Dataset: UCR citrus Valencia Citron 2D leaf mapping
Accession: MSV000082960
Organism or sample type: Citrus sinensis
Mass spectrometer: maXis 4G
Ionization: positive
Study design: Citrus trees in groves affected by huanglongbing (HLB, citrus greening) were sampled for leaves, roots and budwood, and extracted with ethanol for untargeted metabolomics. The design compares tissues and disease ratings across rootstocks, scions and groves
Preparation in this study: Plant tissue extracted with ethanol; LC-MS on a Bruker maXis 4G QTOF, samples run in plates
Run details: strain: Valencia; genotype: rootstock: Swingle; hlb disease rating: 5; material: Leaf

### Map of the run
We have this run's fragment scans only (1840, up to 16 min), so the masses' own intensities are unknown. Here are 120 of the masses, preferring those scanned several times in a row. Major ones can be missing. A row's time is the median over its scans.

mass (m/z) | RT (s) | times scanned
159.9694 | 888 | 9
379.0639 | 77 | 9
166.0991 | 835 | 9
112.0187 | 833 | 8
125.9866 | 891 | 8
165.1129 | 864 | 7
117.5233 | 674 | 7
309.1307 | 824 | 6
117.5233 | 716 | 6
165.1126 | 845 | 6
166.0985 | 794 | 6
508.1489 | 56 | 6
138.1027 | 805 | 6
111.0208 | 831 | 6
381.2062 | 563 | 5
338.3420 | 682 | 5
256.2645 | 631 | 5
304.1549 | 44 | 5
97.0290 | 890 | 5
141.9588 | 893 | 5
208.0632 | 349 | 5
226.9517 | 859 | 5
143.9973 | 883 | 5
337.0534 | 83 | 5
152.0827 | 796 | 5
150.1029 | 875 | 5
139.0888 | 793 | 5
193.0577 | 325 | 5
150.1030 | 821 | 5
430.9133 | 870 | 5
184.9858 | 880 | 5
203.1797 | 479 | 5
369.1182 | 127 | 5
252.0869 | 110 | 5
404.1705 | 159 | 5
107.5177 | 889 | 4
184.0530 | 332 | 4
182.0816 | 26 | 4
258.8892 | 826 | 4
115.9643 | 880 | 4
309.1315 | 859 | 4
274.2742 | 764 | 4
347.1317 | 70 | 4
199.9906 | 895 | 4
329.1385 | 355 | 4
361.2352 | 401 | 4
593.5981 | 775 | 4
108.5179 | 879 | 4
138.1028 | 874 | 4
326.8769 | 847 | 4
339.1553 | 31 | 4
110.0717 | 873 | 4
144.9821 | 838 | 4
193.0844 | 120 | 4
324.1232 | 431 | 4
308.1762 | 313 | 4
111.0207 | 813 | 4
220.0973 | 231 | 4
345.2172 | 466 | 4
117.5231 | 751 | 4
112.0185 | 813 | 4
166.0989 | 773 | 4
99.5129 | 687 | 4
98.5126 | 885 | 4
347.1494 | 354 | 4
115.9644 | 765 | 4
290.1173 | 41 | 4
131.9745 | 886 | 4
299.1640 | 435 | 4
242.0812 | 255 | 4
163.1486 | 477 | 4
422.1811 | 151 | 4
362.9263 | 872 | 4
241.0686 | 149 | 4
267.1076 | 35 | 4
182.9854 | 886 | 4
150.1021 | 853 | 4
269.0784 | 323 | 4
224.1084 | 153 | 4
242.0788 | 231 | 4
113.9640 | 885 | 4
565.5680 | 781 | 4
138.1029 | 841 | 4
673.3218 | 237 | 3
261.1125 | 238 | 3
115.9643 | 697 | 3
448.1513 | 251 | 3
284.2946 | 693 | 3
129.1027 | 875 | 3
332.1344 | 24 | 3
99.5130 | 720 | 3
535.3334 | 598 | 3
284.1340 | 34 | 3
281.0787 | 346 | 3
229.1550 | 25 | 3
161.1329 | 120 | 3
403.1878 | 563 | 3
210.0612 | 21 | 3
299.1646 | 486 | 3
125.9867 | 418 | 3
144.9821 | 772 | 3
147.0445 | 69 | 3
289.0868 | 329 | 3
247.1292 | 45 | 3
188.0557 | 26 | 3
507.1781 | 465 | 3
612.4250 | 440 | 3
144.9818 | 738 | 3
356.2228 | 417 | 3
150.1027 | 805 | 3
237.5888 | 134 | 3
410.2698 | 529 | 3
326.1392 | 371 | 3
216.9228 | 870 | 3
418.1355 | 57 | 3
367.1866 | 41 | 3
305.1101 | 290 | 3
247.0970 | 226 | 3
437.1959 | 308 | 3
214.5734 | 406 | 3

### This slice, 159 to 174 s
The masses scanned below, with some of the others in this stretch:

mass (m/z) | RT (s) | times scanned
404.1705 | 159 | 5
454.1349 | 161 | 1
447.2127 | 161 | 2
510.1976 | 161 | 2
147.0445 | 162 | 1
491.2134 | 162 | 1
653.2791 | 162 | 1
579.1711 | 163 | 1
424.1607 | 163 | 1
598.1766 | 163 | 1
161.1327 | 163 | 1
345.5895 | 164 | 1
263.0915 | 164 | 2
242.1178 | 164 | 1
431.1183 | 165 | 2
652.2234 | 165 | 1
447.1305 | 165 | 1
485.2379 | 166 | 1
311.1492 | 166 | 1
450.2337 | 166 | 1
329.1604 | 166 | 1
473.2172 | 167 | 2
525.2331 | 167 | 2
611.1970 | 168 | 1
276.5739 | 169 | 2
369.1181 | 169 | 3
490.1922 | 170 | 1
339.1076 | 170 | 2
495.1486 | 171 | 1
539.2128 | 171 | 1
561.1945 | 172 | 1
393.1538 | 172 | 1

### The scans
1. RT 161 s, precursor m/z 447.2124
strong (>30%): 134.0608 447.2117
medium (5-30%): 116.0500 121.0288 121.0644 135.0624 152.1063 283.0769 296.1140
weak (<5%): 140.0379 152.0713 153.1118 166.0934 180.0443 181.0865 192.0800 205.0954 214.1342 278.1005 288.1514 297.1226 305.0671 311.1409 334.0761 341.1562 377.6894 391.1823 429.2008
Ion C23H31N2O7+, likely [M+H]+ of C23H30N2O7; structure open. Likely class: Benzene and substituted derivatives.
Chance of each structure for C23H30N2O7 [M+H]+: CNCCc1ccc(OC2OC(COC(=O)c3ccccc3NC)C(O)C(O)C2O)cc1 (in silico), p=18%; other, p=82%
Fragment ions: 116.0500 C8H6N+; 121.0288 C7H5O2+; 121.0644 C8H9O+; 134.0608 C8H8NO+; 152.0713 C8H10NO2+; 152.1063 C9H14NO+; 296.1140 C14H18NO6+; 447.2117 precursor

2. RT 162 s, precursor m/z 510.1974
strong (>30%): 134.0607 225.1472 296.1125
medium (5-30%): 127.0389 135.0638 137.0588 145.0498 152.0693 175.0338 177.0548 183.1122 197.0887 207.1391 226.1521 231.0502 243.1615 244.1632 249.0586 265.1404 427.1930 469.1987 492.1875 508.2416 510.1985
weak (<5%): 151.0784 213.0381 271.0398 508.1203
Ion C24H32NO11+, likely [M+H]+ of C24H31NO11; structure open.
Fragment ions: 127.0389 C6H7O3+; 134.0607 C8H8NO+; 145.0498 C6H9O4+; 177.0548 C10H9O3+; 207.1391 C13H19O2+; 231.0502 C9H11O7+; 243.1615 C16H21NO+•; 296.1125 C14H18NO6+; 492.1875 C24H30NO10+ loss of H2O; 510.1985 precursor

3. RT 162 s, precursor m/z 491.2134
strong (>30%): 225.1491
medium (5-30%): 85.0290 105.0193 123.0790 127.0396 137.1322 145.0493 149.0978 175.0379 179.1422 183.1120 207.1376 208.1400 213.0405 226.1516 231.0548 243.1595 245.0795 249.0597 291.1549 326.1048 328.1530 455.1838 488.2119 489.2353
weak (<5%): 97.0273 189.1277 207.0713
Ion formula probably C22H35O12+. This ion alone may not settle the call.
Fragment ions: 85.0290 C4H5O2+; 105.0193 C3H5O4+; 127.0396 C6H7O3+; 137.1322 C10H17+; 145.0493 C6H9O4+; 189.1277 C13H17O+; 207.1376 C13H19O2+; 213.0405 C9H9O6+; 225.1491 C13H21O3+; 243.1595 C13H23O4+

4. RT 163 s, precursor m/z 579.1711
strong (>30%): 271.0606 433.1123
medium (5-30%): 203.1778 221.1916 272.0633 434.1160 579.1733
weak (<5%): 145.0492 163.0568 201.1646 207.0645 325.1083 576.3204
Tentatively Isorhoifolin, CC1OC(OCC2OC(Oc3cc(O)c4c(=O)cc(-c5ccc(O)cc5)oc4c3)C(O)C(O)C2O)C(O)C(O)C1O or a related isomer (C27H30O14, [M+H]+).
Fragment ions: 271.0606 C15H11O5+; 433.1123 C21H21O10+; 579.1733 precursor

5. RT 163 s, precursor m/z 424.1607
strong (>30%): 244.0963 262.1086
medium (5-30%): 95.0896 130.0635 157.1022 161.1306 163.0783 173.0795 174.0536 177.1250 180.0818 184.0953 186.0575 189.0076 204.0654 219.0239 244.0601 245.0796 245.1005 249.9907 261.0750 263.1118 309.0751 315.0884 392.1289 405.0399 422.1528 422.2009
Ion formula probably C20H26NO9+.
Fragment ions: 157.1022 C12H13+; 180.0818 C13H10N+; 204.0654 C11H10NO3+; 244.0601 C13H10NO4+; 244.0963 C14H14NO3+; 262.1086 C14H16NO4+; 309.0751 C18H13O5+

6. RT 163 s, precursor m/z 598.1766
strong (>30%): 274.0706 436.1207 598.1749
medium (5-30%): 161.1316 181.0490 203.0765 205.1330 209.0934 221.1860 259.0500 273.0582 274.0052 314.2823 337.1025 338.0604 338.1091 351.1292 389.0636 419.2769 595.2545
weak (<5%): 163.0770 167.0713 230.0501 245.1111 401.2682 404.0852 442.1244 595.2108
Ion formula probably C26H32NO15+.
Fragment ions: 167.0713 C9H11O3+; 181.0490 C9H9O4+; 230.0501 C5H12NO9+; 274.0052 C5H8NO12+; 274.0706 C14H12NO5+; 338.1091 C12H20NO10+; 351.1292 C14H23O10+; 436.1207 C17H24O13+•; 598.1749 precursor

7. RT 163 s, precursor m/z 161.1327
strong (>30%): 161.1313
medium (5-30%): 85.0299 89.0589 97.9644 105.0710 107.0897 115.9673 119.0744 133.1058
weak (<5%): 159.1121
Composition C12H17+; not identified further. This scan alone may not settle the call.

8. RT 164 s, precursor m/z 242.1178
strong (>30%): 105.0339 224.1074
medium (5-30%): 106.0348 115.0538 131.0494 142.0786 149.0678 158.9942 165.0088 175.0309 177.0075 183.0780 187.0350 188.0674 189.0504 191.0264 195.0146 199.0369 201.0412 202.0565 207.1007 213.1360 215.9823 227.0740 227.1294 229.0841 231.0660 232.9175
Ion C15H16NO2+, likely [M+H]+ of C15H15NO2; structure open. Likely class: Benzene and substituted derivatives.
Chance of each structure for C15H15NO2 [M+H]+: Mefenamic acid, Cc1cccc(Nc2ccccc2C(=O)O)c1C, p=25%; Benzamide, N-[(2S)-2-hydroxy-2-phenylethyl]-, O=C(NCC(O)c1ccccc1)c1ccccc1, p=5%; 3-benzoyl-2-ethyl-1,2-dihydroazepin-5-one, CCC1NC=CC(=O)C=C1C(=O)c1ccccc1, p=5%; N-(4-ethoxyphenyl)benzamide, CCOc1ccc(NC(=O)c2ccccc2)cc1, p=4%; other, p=61%
Fragment ions: 105.0339 C7H5O+; 115.0538 C9H7+; 131.0494 C9H7O+; 224.1074 C15H14NO+ loss of H2O

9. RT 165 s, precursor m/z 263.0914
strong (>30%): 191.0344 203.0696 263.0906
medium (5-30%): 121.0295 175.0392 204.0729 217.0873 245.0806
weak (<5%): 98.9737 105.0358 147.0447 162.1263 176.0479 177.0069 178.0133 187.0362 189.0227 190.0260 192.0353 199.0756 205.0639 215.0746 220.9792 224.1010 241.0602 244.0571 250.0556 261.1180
Composition C14H15O5+; not identified further. This scan alone may not settle the call.
Chance of each structure for C14H14O5 [M+H]+: Khellactone, CC1(C)Oc2ccc3ccc(=O)oc3c2C(O)C1O, p=23%; CC1(C)Oc2ccc3c(=O)ccoc3c2C(O)C1O, p=8%; Rutaretin, CC(C)(O)C1Cc2cc3ccc(=O)oc3c(O)c2O1, p=6%; CC1(C)Oc2cc3oc(=O)ccc3cc2C(O)C1O, p=6%; other, p=57%
Fragment ions: 121.0295 C7H5O2+; 147.0447 C9H7O2+; 175.0392 C10H7O3+ loss of C4H8O2; 191.0344 C10H7O4+ loss of C4H8O; 199.0756 C13H11O2+ loss of CH2O2 + H2O; 203.0696 C12H11O3+ loss of C2H4O2; 245.0806 C14H13O4+ loss of H2O; 263.0906 precursor

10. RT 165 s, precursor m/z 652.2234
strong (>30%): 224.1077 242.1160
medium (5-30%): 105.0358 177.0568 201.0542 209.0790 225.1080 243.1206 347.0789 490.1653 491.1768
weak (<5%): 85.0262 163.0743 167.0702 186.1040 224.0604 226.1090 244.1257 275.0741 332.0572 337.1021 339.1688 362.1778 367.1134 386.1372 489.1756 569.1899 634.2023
Ion formula probably C30H38NO15+.
Fragment ions: 201.0542 C12H9O3+; 224.1077 C15H14NO+; 242.1160 C12H18O5+•; 491.1768 C21H31O13+

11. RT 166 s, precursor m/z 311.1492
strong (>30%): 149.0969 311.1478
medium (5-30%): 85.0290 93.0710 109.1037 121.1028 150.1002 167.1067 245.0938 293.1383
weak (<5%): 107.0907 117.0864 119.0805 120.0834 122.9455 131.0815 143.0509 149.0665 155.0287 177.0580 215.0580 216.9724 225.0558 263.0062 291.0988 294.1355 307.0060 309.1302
Ion C16H23O6+, likely [M+H]+ of C16H22O6; structure open.
Fragment ions: 85.0290 C4H5O2+; 149.0969 C10H13O+; 167.1067 C10H15O2+; 293.1383 C16H21O5+ loss of H2O; 311.1478 precursor

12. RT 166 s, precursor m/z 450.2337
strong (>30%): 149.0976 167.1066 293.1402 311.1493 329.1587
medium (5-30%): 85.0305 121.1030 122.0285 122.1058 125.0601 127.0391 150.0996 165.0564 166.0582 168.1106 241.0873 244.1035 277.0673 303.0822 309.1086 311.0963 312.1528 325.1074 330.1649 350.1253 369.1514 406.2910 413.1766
Fragments with one fitting formula: 127.0391 C6H7O3+, 125.0601 C7H9O2+.

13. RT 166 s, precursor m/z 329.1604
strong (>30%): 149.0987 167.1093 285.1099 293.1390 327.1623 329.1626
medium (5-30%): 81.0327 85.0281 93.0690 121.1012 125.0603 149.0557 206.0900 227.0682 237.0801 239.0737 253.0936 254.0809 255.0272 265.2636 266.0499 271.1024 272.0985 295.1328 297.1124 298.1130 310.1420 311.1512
Ion formula probably C16H25O7+. This scan alone may not settle the call. Much of the strong signal is not assigned to this ion.

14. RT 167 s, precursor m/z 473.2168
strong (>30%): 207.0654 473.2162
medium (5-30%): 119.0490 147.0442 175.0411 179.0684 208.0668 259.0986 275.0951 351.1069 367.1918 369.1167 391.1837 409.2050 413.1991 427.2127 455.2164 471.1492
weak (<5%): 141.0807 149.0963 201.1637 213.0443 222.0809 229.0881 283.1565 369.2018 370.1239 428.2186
Ion C26H33O8+, likely [M+H]+ of C26H32O8; structure open.
Fragment ions: 119.0490 C8H7O+; 147.0442 C9H7O2+; 149.0963 C10H13O+; 201.1637 C15H21+; 207.0654 C11H11O4+; 351.1069 C17H19O8+; 367.1918 C23H27O4+; 427.2127 C25H31O6+ loss of CH2O2; 473.2162 precursor

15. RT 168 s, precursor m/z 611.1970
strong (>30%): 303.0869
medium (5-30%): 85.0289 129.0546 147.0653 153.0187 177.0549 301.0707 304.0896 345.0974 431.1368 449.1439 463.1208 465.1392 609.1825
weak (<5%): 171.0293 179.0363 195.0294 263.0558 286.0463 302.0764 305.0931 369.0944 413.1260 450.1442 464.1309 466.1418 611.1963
Tentative: Hesperidin (C28H34O15, [M+H]+), COc1ccc(C2CC(=O)c3c(O)cc(OC4OC(COC5OC(C)C(O)C(O)C5O)C(O)C(O)C4O)cc3O2)cc1O, or a close isomer. Could also be 7-[(2-O-alpha-L-Rhamnopyranosyl-beta-D-glucopyranosyl)oxy]-4',5-dihydroxy-3'-methoxyflavanone (COc1cc(C2CC(=O)c3c(O)cc(OC4OC(CO)C(O)C(O)C4OC4OC(C)C(O)C(O)C4O)cc3O2)ccc1O). Class: Phenylpropanoids and polyketides > Flavonoids.
Fragment ions: 85.0289 C4H5O2+; 129.0546 C6H9O3+; 153.0187 C7H5O4+; 171.0293 C7H7O5+; 177.0549 C10H9O3+; 195.0294 C9H7O5+; 263.0558 C13H11O6+; 301.0707 C16H13O6+; 303.0869 C16H15O6+; 345.0974 C18H17O7+; 449.1439 C22H25O10+; 465.1392 C22H25O11+; 611.1963 precursor

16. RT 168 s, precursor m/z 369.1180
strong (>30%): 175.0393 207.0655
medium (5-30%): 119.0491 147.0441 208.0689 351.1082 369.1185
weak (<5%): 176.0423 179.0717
Composition C17H21O9+; not identified further. Likely class: Cinnamic acids and derivatives.
Fragment ions: 119.0491 C8H7O+; 147.0441 C9H7O2+; 175.0393 C10H7O3+; 207.0655 C11H11O4+; 351.1082 C17H19O8+ loss of H2O; 369.1185 precursor

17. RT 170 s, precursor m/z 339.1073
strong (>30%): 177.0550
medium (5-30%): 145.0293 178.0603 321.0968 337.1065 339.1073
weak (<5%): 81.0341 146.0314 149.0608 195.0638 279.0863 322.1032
Tentatively HY-N2723, COc1cc(C=CC(=O)OCC2OC(O)C(O)C(O)C2O)ccc1O or a related isomer (C16H20O9, [M+H-H2O]+). Likely class: Cinnamic acids and derivatives.
Chance of each structure for C16H20O9 [M+H-H2O]+: HY-N2723, COc1cc(C=CC(=O)OCC2OC(O)C(O)C(O)C2O)ccc1O, p=19%; Feruloyl Hexoside, COc1cc(C=CC(=O)OC2OC(CO)C(O)C(O)C2O)ccc1O, p=14%; other, p=67%
Fragment ions: 145.0293 C9H5O2+; 177.0550 C10H9O3+; 321.0968 C16H17O7+ loss of H2O; 339.1073 precursor

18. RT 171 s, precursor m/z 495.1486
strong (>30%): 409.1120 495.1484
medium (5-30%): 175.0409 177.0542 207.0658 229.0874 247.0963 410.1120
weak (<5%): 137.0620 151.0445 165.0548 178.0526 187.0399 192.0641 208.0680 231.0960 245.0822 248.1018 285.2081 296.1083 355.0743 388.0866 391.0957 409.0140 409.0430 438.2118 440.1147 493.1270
Likely COc1cc(C=CC(=O)OCC2OC(OC(C)(C)C(=O)O)C(O)C(O)C2O)cc(OC)c1O or a close isomer (C21H28O12, [M+Na]+). Likely class: Cinnamic acids and derivatives.
Fragment ions: 165.0548 C9H9O3+; 177.0542 C10H9O3+; 187.0399 C11H7O3+; 207.0658 C11H11O4+; 247.0963 C14H15O4+; 495.1484 precursor

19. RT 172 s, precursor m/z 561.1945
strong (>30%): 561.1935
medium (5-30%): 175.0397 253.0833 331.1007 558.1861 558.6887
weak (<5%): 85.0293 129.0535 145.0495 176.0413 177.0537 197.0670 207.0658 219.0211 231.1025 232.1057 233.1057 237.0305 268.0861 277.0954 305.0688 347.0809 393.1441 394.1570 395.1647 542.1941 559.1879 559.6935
Ion C26H34NaO12+, likely [M+Na]+ of C26H34O12; structure open.

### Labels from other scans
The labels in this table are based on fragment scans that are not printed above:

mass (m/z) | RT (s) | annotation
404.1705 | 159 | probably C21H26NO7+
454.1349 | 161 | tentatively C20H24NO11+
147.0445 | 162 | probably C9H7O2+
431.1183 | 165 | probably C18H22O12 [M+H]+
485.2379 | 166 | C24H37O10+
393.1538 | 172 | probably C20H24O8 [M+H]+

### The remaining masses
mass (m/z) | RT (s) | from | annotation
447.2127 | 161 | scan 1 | probably C23H30N2O7 [M+H]+
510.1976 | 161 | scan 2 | probably C24H31NO11 [M+H]+
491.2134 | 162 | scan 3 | tentatively C22H35O12+
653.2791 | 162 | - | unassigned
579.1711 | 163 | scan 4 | tentatively Isorhoifolin or an isomer, C27H30O14 [M+H]+
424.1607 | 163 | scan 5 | tentatively C20H26NO9+
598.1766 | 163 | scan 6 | tentatively C26H32NO15+
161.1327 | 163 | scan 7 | probably C12H17+
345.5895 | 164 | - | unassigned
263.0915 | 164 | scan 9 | probably C14H15O5+
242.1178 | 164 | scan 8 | probably C15H15NO2 [M+H]+
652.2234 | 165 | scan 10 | tentatively C30H38NO15+
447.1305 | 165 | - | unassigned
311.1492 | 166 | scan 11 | probably C16H22O6 [M+H]+
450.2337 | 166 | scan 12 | unassigned
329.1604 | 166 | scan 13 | tentatively C16H25O7+ (the spectrum may be mixed)
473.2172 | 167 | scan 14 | probably C26H32O8 [M+H]+
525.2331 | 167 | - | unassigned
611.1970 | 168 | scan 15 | tentatively Hesperidin or an isomer, C28H34O15 [M+H]+
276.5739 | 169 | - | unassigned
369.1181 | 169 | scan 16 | C17H21O9+
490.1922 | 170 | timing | probably [M+NH4]+ of the molecule that gives 495.1486 (C21H28O12)
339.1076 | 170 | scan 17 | tentatively HY-N2723 or an isomer, C16H20O9 [M+H-H2O]+
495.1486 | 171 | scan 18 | likely COc1cc(C=CC(=O)OCC2OC(OC(C)(C)C(=O)O)C(O)C(O)C2O)cc(OC)c1O or an isomer, C21H28O12 [M+Na]+
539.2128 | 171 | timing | probably [M+H]+ of the molecule that gives 561.1945 (C26H34O12)
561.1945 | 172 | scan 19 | probably C26H34O12 [M+Na]+

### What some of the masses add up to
- At 171 s, 2 masses probably come from one molecule, likely COc1cc(C=CC(=O)OCC2OC(OC(C)(C)C(=O)O)C(O)C(O)C2O)cc(OC)c1O or an isomer (C21H28O12): 495.1486 [M+Na]+ and 490.1922 [M+NH4]+.
- At 172 s, 2 masses probably come from one molecule, C26H34O12: 561.1945 [M+Na]+ and 539.2128 [M+H]+.